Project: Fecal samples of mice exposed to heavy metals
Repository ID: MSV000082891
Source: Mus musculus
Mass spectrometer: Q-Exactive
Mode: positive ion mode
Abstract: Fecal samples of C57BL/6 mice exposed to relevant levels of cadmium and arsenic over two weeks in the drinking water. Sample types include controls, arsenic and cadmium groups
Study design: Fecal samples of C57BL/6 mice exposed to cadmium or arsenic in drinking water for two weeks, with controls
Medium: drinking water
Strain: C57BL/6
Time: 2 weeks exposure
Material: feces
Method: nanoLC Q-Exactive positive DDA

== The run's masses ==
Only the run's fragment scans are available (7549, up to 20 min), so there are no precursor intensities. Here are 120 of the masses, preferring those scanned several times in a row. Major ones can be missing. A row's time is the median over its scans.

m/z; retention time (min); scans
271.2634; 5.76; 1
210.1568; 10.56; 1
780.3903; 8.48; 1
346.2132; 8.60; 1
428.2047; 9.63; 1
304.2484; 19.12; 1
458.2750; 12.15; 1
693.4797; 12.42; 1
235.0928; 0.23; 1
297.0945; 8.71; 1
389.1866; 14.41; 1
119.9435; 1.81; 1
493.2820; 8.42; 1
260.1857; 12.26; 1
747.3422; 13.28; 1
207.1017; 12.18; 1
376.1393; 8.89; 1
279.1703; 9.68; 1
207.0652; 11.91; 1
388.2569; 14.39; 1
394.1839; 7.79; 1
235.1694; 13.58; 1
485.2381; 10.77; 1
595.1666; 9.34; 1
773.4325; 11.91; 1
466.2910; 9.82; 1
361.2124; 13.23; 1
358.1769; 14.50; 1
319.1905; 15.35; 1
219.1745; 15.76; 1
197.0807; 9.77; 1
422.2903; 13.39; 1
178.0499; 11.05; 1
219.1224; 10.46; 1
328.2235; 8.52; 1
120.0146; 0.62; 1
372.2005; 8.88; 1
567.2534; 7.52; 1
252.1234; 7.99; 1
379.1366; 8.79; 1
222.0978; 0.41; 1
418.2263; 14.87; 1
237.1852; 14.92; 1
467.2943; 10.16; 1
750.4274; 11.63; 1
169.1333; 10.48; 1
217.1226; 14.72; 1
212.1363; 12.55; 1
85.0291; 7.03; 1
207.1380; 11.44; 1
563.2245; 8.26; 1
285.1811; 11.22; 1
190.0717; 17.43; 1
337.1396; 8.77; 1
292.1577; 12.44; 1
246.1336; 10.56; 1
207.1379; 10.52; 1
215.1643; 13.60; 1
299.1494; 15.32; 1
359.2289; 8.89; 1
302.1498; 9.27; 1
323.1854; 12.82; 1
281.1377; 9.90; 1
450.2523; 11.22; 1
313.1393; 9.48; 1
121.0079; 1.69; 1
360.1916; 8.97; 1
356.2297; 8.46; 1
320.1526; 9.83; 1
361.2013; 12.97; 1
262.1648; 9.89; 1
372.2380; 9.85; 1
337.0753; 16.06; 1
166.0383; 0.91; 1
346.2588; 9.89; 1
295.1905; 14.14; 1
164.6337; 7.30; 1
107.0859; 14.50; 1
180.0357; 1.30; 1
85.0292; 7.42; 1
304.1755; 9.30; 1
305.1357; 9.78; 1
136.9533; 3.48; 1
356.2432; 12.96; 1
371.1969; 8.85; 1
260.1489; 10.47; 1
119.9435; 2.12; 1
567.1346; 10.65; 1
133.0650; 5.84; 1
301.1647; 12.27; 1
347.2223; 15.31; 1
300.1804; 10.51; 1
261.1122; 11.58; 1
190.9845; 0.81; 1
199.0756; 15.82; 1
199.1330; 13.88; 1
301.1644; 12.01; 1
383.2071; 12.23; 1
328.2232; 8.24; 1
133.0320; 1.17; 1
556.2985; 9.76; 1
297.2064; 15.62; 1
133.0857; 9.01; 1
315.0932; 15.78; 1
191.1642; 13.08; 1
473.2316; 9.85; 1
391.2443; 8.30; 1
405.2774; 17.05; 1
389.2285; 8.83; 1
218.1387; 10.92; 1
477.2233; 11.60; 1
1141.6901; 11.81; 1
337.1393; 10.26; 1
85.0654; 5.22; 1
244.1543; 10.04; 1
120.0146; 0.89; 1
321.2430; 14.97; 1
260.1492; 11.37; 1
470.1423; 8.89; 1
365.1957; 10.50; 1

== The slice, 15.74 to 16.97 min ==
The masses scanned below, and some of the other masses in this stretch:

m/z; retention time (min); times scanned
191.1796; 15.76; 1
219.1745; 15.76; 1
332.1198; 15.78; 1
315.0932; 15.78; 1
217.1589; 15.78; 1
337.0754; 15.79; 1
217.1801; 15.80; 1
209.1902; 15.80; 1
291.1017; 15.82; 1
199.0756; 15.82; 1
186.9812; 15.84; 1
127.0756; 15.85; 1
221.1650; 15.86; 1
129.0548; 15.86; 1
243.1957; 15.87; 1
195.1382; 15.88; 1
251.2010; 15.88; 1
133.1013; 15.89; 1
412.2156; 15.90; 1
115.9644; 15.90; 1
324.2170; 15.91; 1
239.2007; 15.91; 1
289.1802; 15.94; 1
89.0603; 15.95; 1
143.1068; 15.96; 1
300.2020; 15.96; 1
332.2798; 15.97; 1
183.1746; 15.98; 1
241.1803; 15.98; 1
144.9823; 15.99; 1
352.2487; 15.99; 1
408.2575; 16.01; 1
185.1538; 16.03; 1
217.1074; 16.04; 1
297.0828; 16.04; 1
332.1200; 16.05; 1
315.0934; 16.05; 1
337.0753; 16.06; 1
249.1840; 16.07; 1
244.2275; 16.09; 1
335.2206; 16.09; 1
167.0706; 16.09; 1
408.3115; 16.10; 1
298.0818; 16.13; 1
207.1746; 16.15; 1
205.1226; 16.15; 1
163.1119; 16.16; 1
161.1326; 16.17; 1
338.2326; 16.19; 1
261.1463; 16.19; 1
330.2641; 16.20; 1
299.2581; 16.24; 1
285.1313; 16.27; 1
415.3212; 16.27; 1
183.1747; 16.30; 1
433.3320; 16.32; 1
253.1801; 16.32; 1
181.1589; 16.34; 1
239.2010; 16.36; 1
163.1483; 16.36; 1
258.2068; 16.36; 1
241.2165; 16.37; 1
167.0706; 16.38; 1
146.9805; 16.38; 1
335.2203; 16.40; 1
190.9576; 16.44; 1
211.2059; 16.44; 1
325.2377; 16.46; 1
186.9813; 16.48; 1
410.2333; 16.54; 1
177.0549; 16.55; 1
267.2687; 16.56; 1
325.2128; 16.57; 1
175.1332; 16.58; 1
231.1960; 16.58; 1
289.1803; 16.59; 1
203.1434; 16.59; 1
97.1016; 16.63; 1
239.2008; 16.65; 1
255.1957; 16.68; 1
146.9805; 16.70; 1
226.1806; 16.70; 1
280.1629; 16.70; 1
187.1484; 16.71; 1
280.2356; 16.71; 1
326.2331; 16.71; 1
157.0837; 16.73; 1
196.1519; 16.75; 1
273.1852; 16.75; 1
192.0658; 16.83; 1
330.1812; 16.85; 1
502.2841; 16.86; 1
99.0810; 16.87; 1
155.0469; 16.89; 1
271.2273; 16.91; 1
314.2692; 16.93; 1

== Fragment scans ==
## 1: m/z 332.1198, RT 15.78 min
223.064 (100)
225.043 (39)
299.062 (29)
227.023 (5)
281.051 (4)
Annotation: Reads as siloxane background ion.

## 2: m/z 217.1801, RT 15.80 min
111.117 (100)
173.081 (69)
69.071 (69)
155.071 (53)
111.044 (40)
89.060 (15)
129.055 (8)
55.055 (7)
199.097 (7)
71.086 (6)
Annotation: Likely formula C12H24O3 ([M+H]+, ion C12H25O3+).
Structure candidates for C12H24O3 [M+H]+, most likely first:
- CC(C)C(=O)OCC(C)(C)C(O)C(C)C: 25%
- (1-hydroxy-2,2,4-trimethylpentan-3-yl) 2-methylpropanoate, CC(C)C(=O)OC(C(C)C)C(C)(C)CO: 5%
- 3-hydroxy-2,4,4-trimethylpentyl 2-methylpropanoate, CC(C)C(=O)OCC(C)C(O)C(C)(C)C: 3%
- something else: 67%
Peak formulas, by exact mass:
- 111.117 C8H15+ loss of C4H10O3
- 71.086 C5H11+ loss of C7H14O3
- 69.071 C5H9+ loss of C7H16O3
- 55.055 C4H7+ loss of C8H18O3

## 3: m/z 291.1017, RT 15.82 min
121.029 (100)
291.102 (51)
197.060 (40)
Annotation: Likely formula C19H14O3 ([M+H]+, ion C19H15O3+). Class: Benzene and substituted derivatives.
Structure candidates for C19H14O3 [M+H]+, most likely first:
- (4-hydroxyphenyl)-(4-phenoxyphenyl)methanone, O=C(c1ccc(O)cc1)c1ccc(Oc2ccccc2)cc1: 13%
- (4-hydroxyphenyl)-[4-(4-hydroxyphenyl)phenyl]methanone, O=C(c1ccc(O)cc1)c1ccc(-c2ccc(O)cc2)cc1: 9%
- (2-hydroxyphenyl)-(4-phenoxyphenyl)methanone, O=C(c1ccc(Oc2ccccc2)cc1)c1ccccc1O: 7%
- (4-hydroxyphenyl)-(4-hydroxy-3-phenylphenyl)methanone, O=C(c1ccc(O)cc1)c1ccc(O)c(-c2ccccc2)c1: 3%
- something else: 68%
Peak formulas, by exact mass:
- 291.102 C19H15O3+ precursor
- 197.060 C13H9O2+ loss of C6H6O
- 121.029 C7H5O2+ loss of C12H10O

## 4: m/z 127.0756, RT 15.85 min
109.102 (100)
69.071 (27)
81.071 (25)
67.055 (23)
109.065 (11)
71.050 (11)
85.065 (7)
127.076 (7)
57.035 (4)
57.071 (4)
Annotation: Likely formula C7H10O2 ([M+H]+, ion C7H11O2+). Some main peaks are unassigned, so the spectrum may be mixed.

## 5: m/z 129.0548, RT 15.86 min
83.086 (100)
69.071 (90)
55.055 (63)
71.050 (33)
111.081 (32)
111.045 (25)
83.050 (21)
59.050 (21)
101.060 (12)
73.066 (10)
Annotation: Likely formula C6H8O3 ([M+H]+, ion C6H9O3+).
Peak formulas, by exact mass:
- 111.045 C6H7O2+ loss of H2O
- 101.060 C5H9O2+ loss of CO
- 83.050 C5H7O+ loss of CH2O2
- 73.066 C4H9O+ loss of C2O2
- 71.050 C4H7O+ loss of C2H2O2
- 59.050 C3H7O+ loss of C3H2O2
- 55.055 C4H7+ loss of C2H2O3

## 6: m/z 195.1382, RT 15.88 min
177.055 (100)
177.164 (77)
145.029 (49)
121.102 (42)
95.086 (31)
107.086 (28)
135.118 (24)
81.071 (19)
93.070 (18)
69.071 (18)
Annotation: Composition C12H19O2+; not identified further.
Peak formulas, by exact mass:
- 135.118 C10H15+ loss of C2H4O2
- 121.102 C9H13+ loss of C3H6O2
- 107.086 C8H11+ loss of C4H8O2
- 95.086 C7H11+ loss of C5H8O2
- 93.070 C7H9+ loss of C5H10O2
- 81.071 C6H9+ loss of C6H10O2
- 69.071 C5H9+ loss of C7H10O2

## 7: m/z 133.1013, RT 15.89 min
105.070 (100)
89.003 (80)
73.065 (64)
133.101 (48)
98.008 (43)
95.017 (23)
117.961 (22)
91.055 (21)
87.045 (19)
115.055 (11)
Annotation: Composition C10H13+; not identified further. A better scan would help confirm this. Some main peaks are unassigned, so the spectrum may be mixed.

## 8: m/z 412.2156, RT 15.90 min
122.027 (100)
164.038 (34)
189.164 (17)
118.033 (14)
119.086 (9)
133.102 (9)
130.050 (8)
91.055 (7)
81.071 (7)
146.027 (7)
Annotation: Likely formula C21H33NO5S ([M+H]+, ion C21H34NO5S+). Class: Carboxylic acids and derivatives.
Structure candidates for C21H33NO5S [M+H]+, most likely first:
- CCCCCCCC=CC=CC=CC(CC(=O)O)SCC(NC(C)=O)C(=O)O (in silico): 14%
- CCCCCC=CC=CC=CC(CCCC(=O)O)SCC(NC(C)=O)C(=O)O (in silico): 3%
- something else: 83%
Peak formulas, by exact mass:
- 189.164 C14H21+
- 164.038 C5H10NO3S+
- 146.027 C5H8NO2S+
- 133.102 C10H13+
- 130.050 C5H8NO3+
- 122.027 C3H8NO2S+
- 119.086 C9H11+
- 118.033 C4H8NOS+
- 91.055 C7H7+
- 81.071 C6H9+

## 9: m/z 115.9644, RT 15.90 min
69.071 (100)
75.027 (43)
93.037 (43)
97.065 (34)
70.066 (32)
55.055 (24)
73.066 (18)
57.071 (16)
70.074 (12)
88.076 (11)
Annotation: No confident formula. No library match.

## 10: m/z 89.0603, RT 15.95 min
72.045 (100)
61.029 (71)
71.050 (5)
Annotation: Likely formula C4H8O2 ([M+H]+, ion C4H9O2+). Some main peaks are unassigned, so the spectrum may be mixed.

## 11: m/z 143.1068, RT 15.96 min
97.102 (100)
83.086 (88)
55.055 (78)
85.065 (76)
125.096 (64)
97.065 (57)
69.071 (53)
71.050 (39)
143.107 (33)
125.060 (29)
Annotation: Likely formula C8H14O2 ([M+H]+, ion C8H15O2+).
Peak formulas, by exact mass:
- 143.107 C8H15O2+ precursor
- 125.096 C8H13O+ loss of H2O
- 97.102 C7H13+ loss of CH2O2
- 97.065 C6H9O+ loss of C2H6O
- 85.065 C5H9O+ loss of C3H6O
- 83.086 C6H11+ loss of C2H4O2
- 71.050 C4H7O+ loss of C4H8O
- 69.071 C5H9+ loss of C3H6O2
- 55.055 C4H7+ loss of C4H8O2

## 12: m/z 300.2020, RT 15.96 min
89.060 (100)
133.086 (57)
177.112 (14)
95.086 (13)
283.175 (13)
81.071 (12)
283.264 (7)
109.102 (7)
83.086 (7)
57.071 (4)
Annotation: [M+NH4]+ of C12H26O7, probably Hexaethylene glycol, OCCOCCOCCOCCOCCOCCO. Class: Organooxygen compounds.
Structure candidates for C12H26O7 [M+NH4]+, most likely first:
- Hexaethylene glycol, OCCOCCOCCOCCOCCOCCO: 90%
- something else: 10%
Peak formulas, by exact mass:
- 283.175 C12H27O7+ loss of NH3
- 133.086 C6H13O3+ (*CCOCCOCCO)
- 109.102 C8H13+
- 95.086 C7H11+
- 89.060 C4H9O2+ (*CCOCCO)
- 83.086 C6H11+
- 81.071 C6H9+

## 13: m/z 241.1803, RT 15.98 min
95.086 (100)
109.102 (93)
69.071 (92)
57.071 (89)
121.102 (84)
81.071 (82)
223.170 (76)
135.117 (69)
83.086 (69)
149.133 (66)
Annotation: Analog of FA 14:1; mass difference +13.9793, +O -H2. (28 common, 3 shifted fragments) Likely C14H24O3, observed as [M+H]+. Suggests CH2 oxidized to a carbonyl. The link is tentative.
Peak formulas, by exact mass:
- 223.170 C14H23O2+ loss of H2O
- 149.133 C11H17+ loss of C3H8O3
- 135.117 C10H15+ loss of C4H10O3
- 121.102 C9H13+ loss of C5H12O3
- 109.102 C8H13+ loss of C6H12O3
- 95.086 C7H11+ loss of C7H14O3
- 83.086 C6H11+ loss of C8H14O3
- 81.071 C6H9+ loss of C8H16O3
- 69.071 C5H9+ loss of C9H16O3
- 57.071 C4H9+ loss of C10H16O3

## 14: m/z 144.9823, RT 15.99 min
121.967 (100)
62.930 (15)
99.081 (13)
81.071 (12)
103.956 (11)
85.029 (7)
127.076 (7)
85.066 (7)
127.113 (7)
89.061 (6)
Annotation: No confident formula. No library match.

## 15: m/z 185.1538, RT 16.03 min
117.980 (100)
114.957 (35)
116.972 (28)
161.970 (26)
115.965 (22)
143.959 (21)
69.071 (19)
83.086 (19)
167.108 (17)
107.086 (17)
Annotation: Likely formula C11H20O2 ([M+H]+, ion C11H21O2+). Some main peaks are unassigned, so the spectrum may be mixed.

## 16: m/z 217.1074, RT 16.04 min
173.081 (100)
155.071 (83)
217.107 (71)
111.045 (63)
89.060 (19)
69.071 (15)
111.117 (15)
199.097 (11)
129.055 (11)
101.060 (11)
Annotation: Tentatively Lactone G (AA-DEG), O=C1CCCCC(=O)OCCOCCO1 (C10H16O5, [M+H]+).
Structure candidates, most likely first:
- Lactone G (AA-DEG), O=C1CCCCC(=O)OCCOCCO1 as [M+H]+: 66%
- bis(2-hydroxyethyl) hexanedioate, O=C(CCCCC(=O)OCCO)OCCO as [M+H-H2O]+: 7%
- 6-[2-(2-hydroxyethoxy)ethoxy]-6-oxohexanoic acid, O=C(O)CCCCC(=O)OCCOCCO as [M+H-H2O]+: 6%
- something else: 21%
Peak formulas, by exact mass:
- 217.107 C10H17O5+ precursor
- 199.097 C10H15O4+ loss of H2O
- 173.081 C8H13O4+ loss of C2H4O
- 155.071 C8H11O3+ loss of C2H6O2
- 129.055 C6H9O3+ loss of C4H8O2
- 111.117 C8H15+ loss of C2H2O5
- 111.045 C6H7O2+ loss of C4H10O3
- 101.060 C5H9O2+ loss of C5H8O3
- 89.060 C4H9O2+ loss of C6H8O3
- 69.071 C5H9+ loss of C5H8O5

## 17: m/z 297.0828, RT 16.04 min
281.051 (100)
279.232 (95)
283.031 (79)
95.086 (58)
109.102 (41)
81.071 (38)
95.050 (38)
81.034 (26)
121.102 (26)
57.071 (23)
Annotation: Reads as metal adduct ion. A better scan would help confirm this.

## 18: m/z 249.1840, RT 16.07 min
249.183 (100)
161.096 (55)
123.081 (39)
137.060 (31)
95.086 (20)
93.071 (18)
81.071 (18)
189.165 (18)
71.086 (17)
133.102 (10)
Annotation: Ranked ion formulas (unconfirmed): C16H25O2+ 0.84. Assuming C16H25O2+: fragments: 189.165 C14H21+, 161.096 C11H13O+, 137.060 C8H9O2+, 133.102 C10H13+, 123.081 C8H11O+, 95.086 C7H11+, 93.071 C7H9+, 81.071 C6H9+, 71.086 C5H11+. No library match. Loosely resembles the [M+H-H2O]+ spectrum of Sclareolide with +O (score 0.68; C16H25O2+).

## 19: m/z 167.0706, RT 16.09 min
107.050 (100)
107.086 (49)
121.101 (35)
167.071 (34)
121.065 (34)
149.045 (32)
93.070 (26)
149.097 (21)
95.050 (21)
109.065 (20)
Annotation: Likely formula C9H10O3 ([M+H]+, ion C9H11O3+).
Peak formulas, by exact mass:
- 167.071 C9H11O3+ precursor
- 121.065 C8H9O+ loss of CH2O2
- 109.065 C7H9O+ loss of C2H2O2
- 107.050 C7H7O+ loss of C2H4O2
- 95.050 C6H7O+ loss of C3H4O2
- 93.070 C7H9+ loss of C2H2O3

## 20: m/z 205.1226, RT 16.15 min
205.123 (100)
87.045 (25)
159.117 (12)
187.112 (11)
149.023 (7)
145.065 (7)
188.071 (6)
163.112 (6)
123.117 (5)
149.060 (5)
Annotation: Composition C13H17O2+; not identified further.
Peak formulas, by exact mass:
- 205.123 C13H17O2+ precursor
- 187.112 C13H15O+ loss of H2O
- 163.112 C11H15O+ loss of C2H2O
- 159.117 C12H15+ loss of CH2O2
- 149.060 C9H9O2+ loss of C4H8
- 145.065 C10H9O+ loss of C3H8O
- 123.117 C9H15+ loss of C4H2O2
- 87.045 C4H7O2+ loss of C9H10

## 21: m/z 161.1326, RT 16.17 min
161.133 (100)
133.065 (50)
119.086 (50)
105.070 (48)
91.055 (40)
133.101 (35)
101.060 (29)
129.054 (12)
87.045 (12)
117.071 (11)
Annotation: Composition C12H17+; not identified further.
Structure candidates for C12H18O [M+H-H2O]+, most likely first:
- Propofol, CC(C)c1cccc(C(C)C)c1O: 34%
- p-Hydroxydiisopropylbenzene, CC(C)c1ccc(C(C)(C)O)cc1: 4%
- something else: 62%
Peak formulas, by exact mass:
- 161.133 C12H17+ precursor
- 133.101 C10H13+ loss of C2H4
- 119.086 C9H11+ loss of C3H6
- 117.071 C9H9+ loss of C3H8
- 105.070 C8H9+ loss of C4H8
- 91.055 C7H7+ loss of C5H10

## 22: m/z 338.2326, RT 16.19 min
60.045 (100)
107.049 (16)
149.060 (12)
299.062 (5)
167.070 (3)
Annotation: Composition C19H32NO4+; not identified further.
Peak formulas, by exact mass:
- 149.060 C9H9O2+ loss of C10H23NO2
- 107.049 C7H7O+
- 60.045 C2H6NO+

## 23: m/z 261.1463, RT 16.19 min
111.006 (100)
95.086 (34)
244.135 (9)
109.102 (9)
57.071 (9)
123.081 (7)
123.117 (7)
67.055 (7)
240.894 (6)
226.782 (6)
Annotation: Best ion formula, uncertain: C14H22NaO3+.
Structure candidates for C14H22O3 [M+Na]+, most likely first:
- CC12CCC3(OCCO3)C(C)(C)C1CCC2=O: 11%
- something else: 89%
Peak formulas, by exact mass:
- 123.117 C9H15+ loss of C5H7NaO3
- 123.081 C8H11O+ loss of C6H11NaO2
- 111.006 C3H4NaO3+ loss of C11H18
- 109.102 C8H13+ loss of C6H9NaO3
- 95.086 C7H11+ loss of C7H11NaO3
- 67.055 C5H7+ loss of C9H15NaO3
- 57.071 C4H9+

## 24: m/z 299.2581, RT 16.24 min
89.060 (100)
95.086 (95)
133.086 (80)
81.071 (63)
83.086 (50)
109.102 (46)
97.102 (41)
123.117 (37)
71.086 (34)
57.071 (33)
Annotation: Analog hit: FA 18:1 | [M+H-H2O]+ | delta +34.0055 | +H2O2. (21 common, 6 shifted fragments) Ion formula C18H35O3+. Treat the relationship as a lead only.
Peak formulas, by exact mass:
- 123.117 C9H15+ loss of C9H20O3
- 109.102 C8H13+ loss of C10H22O3
- 97.102 C7H13+
- 95.086 C7H11+
- 83.086 C6H11+
- 81.071 C6H9+
- 71.086 C5H11+
- 57.071 C4H9+

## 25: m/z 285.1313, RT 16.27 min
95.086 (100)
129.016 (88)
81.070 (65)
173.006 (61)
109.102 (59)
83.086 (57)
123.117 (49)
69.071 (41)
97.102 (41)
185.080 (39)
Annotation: Likely formula C12H22O6 ([M+Na]+, ion C12H22NaO6+).
Peak formulas, by exact mass:
- 185.080 C7H14NaO4+ loss of C5H8O2
- 173.006 C4H6NaO6+ loss of C8H16
- 129.016 C3H6NaO4+ loss of C9H16O2
- 123.117 C9H15+ loss of C3H7NaO6
- 109.102 C8H13+ loss of C4H9NaO6
- 97.102 C7H13+ loss of C5H9NaO6
- 95.086 C7H11+ loss of C5H11NaO6
- 83.086 C6H11+
- 81.070 C6H9+
- 69.071 C5H9+

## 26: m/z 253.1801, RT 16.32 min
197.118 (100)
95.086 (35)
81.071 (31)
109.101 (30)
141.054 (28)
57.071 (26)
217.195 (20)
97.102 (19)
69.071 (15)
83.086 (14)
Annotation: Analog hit: b-Caryophyllene oxide | C=C1CCC2OC2(C)CCC2C1CC2(C)C | [M+H]+ | delta +31.9898 | +O2. (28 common, 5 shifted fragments) So [M+H]+ of C15H24O3. The formula is firmer than the structure.
Peak formulas, by exact mass:
- 197.118 C11H17O3+ loss of C4H8
- 141.054 C7H9O3+ loss of C8H16
- 109.101 C8H13+ loss of C7H12O3
- 97.102 C7H13+ loss of C8H12O3
- 95.086 C7H11+ loss of C8H14O3
- 83.086 C6H11+ loss of C9H14O3
- 81.071 C6H9+ loss of C9H16O3
- 69.071 C5H9+ loss of C10H16O3
- 57.071 C4H9+ loss of C11H16O3

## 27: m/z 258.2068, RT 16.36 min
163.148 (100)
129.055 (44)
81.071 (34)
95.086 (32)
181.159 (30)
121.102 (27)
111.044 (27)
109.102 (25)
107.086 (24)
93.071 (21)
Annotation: Likely formula C14H24O3 ([M+NH4]+, ion C14H28NO3+).
Peak formulas, by exact mass:
- 181.159 C12H21O+ loss of C2H7NO2
- 163.148 C12H19+
- 129.055 C6H9O3+ loss of C8H19N
- 121.102 C9H13+
- 111.044 C6H7O2+
- 109.102 C8H13+ loss of C6H15NO3
- 107.086 C8H11+
- 95.086 C7H11+ loss of C7H17NO3
- 93.071 C7H9+
- 81.071 C6H9+ loss of C8H19NO3

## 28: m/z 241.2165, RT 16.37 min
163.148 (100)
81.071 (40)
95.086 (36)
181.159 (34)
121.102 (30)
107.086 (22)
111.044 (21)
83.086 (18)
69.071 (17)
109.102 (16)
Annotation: Composition C15H29O2+; not identified further. Class: Fatty Acyls.
Peak formulas, by exact mass:
- 181.159 C12H21O+ loss of C3H8O
- 163.148 C12H19+
- 121.102 C9H13+
- 109.102 C8H13+ loss of C7H16O2
- 107.086 C8H11+
- 95.086 C7H11+ loss of C8H18O2
- 83.086 C6H11+ loss of C9H18O2
- 81.071 C6H9+ loss of C9H20O2
- 69.071 C5H9+ loss of C10H20O2

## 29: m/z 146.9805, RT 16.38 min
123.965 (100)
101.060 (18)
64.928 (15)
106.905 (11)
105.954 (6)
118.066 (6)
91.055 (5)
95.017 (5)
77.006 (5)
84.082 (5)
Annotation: Reads as inorganic or metal-containing ion.

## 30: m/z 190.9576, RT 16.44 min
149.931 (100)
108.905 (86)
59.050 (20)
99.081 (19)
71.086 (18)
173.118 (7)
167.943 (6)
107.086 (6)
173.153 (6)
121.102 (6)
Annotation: No confident formula. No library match.

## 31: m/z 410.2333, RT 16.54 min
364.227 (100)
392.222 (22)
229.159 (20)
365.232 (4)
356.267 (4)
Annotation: Likely formula C25H31NO4 ([M+H]+, ion C25H32NO4+).
Peak formulas, by exact mass:
- 392.222 C25H30NO3+ loss of H2O
- 364.227 C24H30NO2+ loss of CH2O2
- 229.159 C16H21O+ loss of C9H11NO3

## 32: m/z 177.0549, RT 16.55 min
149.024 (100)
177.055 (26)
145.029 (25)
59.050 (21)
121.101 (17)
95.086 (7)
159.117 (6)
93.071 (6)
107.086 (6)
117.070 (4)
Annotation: Best ion formula, uncertain: C10H9O3+.
Peak formulas, by exact mass:
- 177.055 C10H9O3+ precursor
- 149.024 C8H5O3+ loss of C2H4
- 145.029 C9H5O2+ loss of CH4O
- 93.071 C7H9+ loss of C3O3

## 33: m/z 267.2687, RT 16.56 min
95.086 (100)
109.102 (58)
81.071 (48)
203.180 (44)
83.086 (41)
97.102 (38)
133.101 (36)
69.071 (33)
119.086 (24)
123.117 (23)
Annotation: Likely formula C18H34O ([M+H]+, ion C18H35O+). Class: Fatty Acyls.
Peak formulas, by exact mass:
- 123.117 C9H15+ loss of C9H20O
- 109.102 C8H13+ loss of C10H22O
- 97.102 C7H13+ loss of C11H22O
- 95.086 C7H11+ loss of C11H24O
- 83.086 C6H11+ loss of C12H24O
- 81.071 C6H9+ loss of C12H26O
- 69.071 C5H9+ loss of C13H26O

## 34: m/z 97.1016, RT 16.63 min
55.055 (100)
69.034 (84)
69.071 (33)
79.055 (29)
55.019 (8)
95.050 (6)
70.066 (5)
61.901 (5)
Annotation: Composition C7H13+; not identified further.
Peak formulas, by exact mass:
- 69.071 C5H9+ loss of C2H4
- 55.055 C4H7+ loss of C3H6

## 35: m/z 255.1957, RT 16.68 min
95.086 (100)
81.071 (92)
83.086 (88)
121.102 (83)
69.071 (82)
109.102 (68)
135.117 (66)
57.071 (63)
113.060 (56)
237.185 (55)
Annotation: Level 3: related to FA 14:1, with +CO (+27.9949 Da). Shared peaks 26, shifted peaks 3. Ion C15H27O3+, neutral C15H26O3. Treat the relationship as a lead only.
Peak formulas, by exact mass:
- 237.185 C15H25O2+ loss of H2O
- 135.117 C10H15+ loss of C5H12O3
- 121.102 C9H13+ loss of C6H14O3
- 113.060 C6H9O2+ loss of C9H18O
- 109.102 C8H13+ loss of C7H14O3
- 95.086 C7H11+ loss of C8H16O3
- 83.086 C6H11+ loss of C9H16O3
- 81.071 C6H9+ loss of C9H18O3
- 69.071 C5H9+ loss of C10H18O3
- 57.071 C4H9+ loss of C11H18O3

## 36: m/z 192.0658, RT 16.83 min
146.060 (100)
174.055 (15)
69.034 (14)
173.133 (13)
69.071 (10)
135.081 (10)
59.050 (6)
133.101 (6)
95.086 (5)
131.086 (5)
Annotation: Likely formula C10H9NO3 ([M+H]+, ion C10H10NO3+).
Structure candidates for C10H9NO3 [M+H]+, most likely first:
- (2-oxo-2,3-dihydro-1H-indol-3-yl)acetic acid, O=C(O)CC1C(O)=Nc2ccccc21: 19%
- 5-hydroxy-2-methylindole-2-carboxylic acid, CC1(C(=O)O)C=c2cc(O)ccc2=N1: 4%
- something else: 77%
Peak formulas, by exact mass:
- 174.055 C10H8NO2+ loss of H2O
- 146.060 C9H8NO+ loss of CH2O2
- 69.034 C4H5O+ loss of C6H5NO2

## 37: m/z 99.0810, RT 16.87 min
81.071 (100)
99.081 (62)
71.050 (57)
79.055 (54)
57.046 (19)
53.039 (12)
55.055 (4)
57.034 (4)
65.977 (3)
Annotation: Likely formula C6H10O ([M+H]+, ion C6H11O+).
Structure candidates for C6H10O [M+H]+, most likely first:
- Cyclohexanone, O=C1CCCCC1: 24%
- 3-methylcyclopentanone, CC1CCC(=O)C1: 8%
- 4-hexen-3-one, CC=CC(=O)CC: 7%
- something else: 61%
Peak formulas, by exact mass:
- 99.081 C6H11O+ precursor
- 81.071 C6H9+ loss of H2O
- 71.050 C4H7O+ loss of C2H4
- 57.034 C3H5O+ loss of C3H6
- 55.055 C4H7+ loss of C2H4O
- 53.039 C4H5+ loss of C2H6O

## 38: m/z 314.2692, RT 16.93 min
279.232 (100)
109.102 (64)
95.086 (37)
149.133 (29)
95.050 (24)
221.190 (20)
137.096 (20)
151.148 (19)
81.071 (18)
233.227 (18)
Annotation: Composition C18H36NO3+; not identified further.
Peak formulas, by exact mass:
- 279.232 C18H31O2+ loss of H2O + NH3
- 233.227 C17H29+
- 221.190 C15H25O+
- 151.148 C11H19+ loss of C7H17NO3
- 149.133 C11H17+
- 137.096 C9H13O+
- 109.102 C8H13+
- 95.086 C7H11+
- 95.050 C6H7O+
- 81.071 C6H9+

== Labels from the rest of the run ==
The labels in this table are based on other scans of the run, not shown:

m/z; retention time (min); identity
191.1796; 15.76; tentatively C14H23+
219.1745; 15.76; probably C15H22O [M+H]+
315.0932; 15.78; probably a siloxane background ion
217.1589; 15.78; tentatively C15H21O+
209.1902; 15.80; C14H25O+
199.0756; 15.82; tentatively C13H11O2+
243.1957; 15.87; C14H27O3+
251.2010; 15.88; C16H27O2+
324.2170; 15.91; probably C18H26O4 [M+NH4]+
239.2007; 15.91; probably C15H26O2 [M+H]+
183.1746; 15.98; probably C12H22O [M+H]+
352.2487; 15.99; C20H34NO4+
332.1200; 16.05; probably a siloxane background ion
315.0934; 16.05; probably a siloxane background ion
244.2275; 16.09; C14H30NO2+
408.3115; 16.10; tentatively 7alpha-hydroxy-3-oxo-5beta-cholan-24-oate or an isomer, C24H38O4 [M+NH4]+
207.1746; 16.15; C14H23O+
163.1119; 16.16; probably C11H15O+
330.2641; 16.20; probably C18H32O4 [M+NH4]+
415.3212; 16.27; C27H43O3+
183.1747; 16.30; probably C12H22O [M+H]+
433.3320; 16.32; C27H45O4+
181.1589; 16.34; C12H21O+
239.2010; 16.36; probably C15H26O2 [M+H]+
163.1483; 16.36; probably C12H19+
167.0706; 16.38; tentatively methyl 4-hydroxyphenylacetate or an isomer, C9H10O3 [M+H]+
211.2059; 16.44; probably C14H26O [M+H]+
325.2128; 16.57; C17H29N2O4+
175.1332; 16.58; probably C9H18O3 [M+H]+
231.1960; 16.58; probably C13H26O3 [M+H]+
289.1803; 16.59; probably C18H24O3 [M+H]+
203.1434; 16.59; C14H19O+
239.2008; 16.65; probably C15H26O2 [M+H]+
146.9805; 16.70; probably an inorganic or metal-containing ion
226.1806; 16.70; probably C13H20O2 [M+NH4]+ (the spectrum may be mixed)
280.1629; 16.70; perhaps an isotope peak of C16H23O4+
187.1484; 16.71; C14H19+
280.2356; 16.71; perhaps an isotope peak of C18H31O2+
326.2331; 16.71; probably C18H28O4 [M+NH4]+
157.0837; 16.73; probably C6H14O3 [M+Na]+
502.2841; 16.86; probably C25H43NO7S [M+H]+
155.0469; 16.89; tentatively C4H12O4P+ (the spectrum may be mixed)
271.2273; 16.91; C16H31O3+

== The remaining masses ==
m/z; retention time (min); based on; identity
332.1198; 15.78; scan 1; probably a siloxane background ion
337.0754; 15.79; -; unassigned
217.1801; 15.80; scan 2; probably C12H24O3 [M+H]+
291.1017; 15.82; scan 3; probably C19H14O3 [M+H]+
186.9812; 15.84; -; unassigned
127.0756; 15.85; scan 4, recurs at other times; probably C7H10O2 [M+H]+ (the spectrum may be mixed) (perhaps background, or a peak's tail)
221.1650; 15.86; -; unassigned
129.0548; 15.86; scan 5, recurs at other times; probably C6H8O3 [M+H]+ (perhaps background, or a peak's tail)
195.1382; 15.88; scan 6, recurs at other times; C12H19O2+ (perhaps background, or a peak's tail)
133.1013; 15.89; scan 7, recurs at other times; probably C10H13+ (the spectrum may be mixed) (perhaps background, or a peak's tail)
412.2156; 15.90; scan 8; probably C21H33NO5S [M+H]+
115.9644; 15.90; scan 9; unassigned
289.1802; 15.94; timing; probably [M+H-H2O]+ of the molecule that gives 324.2170 (C18H26O4)
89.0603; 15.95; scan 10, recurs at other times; probably C4H8O2 [M+H]+ (the spectrum may be mixed) (perhaps background, or a peak's tail)
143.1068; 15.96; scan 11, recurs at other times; probably C8H14O2 [M+H]+ (perhaps background, or a peak's tail)
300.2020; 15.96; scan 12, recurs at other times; likely Hexaethylene glycol, C12H26O7 [M+NH4]+, usually a lab contaminant (perhaps background, or a peak's tail)
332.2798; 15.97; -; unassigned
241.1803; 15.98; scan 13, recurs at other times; probably C14H24O3 [M+H]+ (perhaps background, or a peak's tail)
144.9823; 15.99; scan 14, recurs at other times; unassigned (perhaps background, or a peak's tail)
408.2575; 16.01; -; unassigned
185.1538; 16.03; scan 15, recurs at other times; probably C11H20O2 [M+H]+ (the spectrum may be mixed) (perhaps background, or a peak's tail)
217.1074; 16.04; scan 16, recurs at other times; tentatively Lactone G (AA-DEG), C10H16O5 [M+H]+, usually a lab contaminant (perhaps background, or a peak's tail)
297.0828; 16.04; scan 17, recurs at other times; probably a metal adduct ion (perhaps background, or a peak's tail)
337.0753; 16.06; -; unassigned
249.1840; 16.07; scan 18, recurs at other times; unassigned (perhaps background, or a peak's tail)
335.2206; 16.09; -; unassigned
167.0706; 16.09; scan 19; probably C9H10O3 [M+H]+
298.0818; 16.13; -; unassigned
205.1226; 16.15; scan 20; C13H17O2+
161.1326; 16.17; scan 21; C12H17+
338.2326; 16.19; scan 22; C19H32NO4+
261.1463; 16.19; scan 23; tentatively C14H22NaO3+
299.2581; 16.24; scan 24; C18H35O3+
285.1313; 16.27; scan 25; probably C12H22O6 [M+Na]+
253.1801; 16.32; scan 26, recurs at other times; probably C15H24O3 [M+H]+ (perhaps background, or a peak's tail)
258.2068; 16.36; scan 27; probably C14H24O3 [M+NH4]+
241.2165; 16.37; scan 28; C15H29O2+
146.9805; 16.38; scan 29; probably an inorganic or metal-containing ion
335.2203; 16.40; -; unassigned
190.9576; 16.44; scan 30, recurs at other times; unassigned (perhaps background, or a peak's tail)
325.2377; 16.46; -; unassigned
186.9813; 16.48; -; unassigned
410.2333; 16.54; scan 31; probably C25H31NO4 [M+H]+
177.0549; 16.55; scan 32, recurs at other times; tentatively C10H9O3+ (perhaps background, or a peak's tail)
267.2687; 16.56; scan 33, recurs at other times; probably C18H34O [M+H]+ (perhaps background, or a peak's tail)
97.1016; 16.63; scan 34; C7H13+
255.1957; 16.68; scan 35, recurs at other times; C15H27O3+ (perhaps background, or a peak's tail)
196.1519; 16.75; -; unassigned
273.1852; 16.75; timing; probably [M+H-2H2O]+ of the molecule that gives 326.2331 (C18H28O4)
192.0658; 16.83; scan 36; probably C10H9NO3 [M+H]+
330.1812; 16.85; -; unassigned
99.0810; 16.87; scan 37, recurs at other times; probably C6H10O [M+H]+ (perhaps background, or a peak's tail)
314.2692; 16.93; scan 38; C18H36NO3+

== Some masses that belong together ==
- At 15.91 min, 2 masses probably come from one molecule, C18H26O4: 324.2170 [M+NH4]+ and 289.1802 [M+H-H2O]+.
- At 16.71 min, 2 masses probably come from one molecule, C18H28O4: 326.2331 [M+NH4]+ and 273.1852 [M+H-2H2O]+.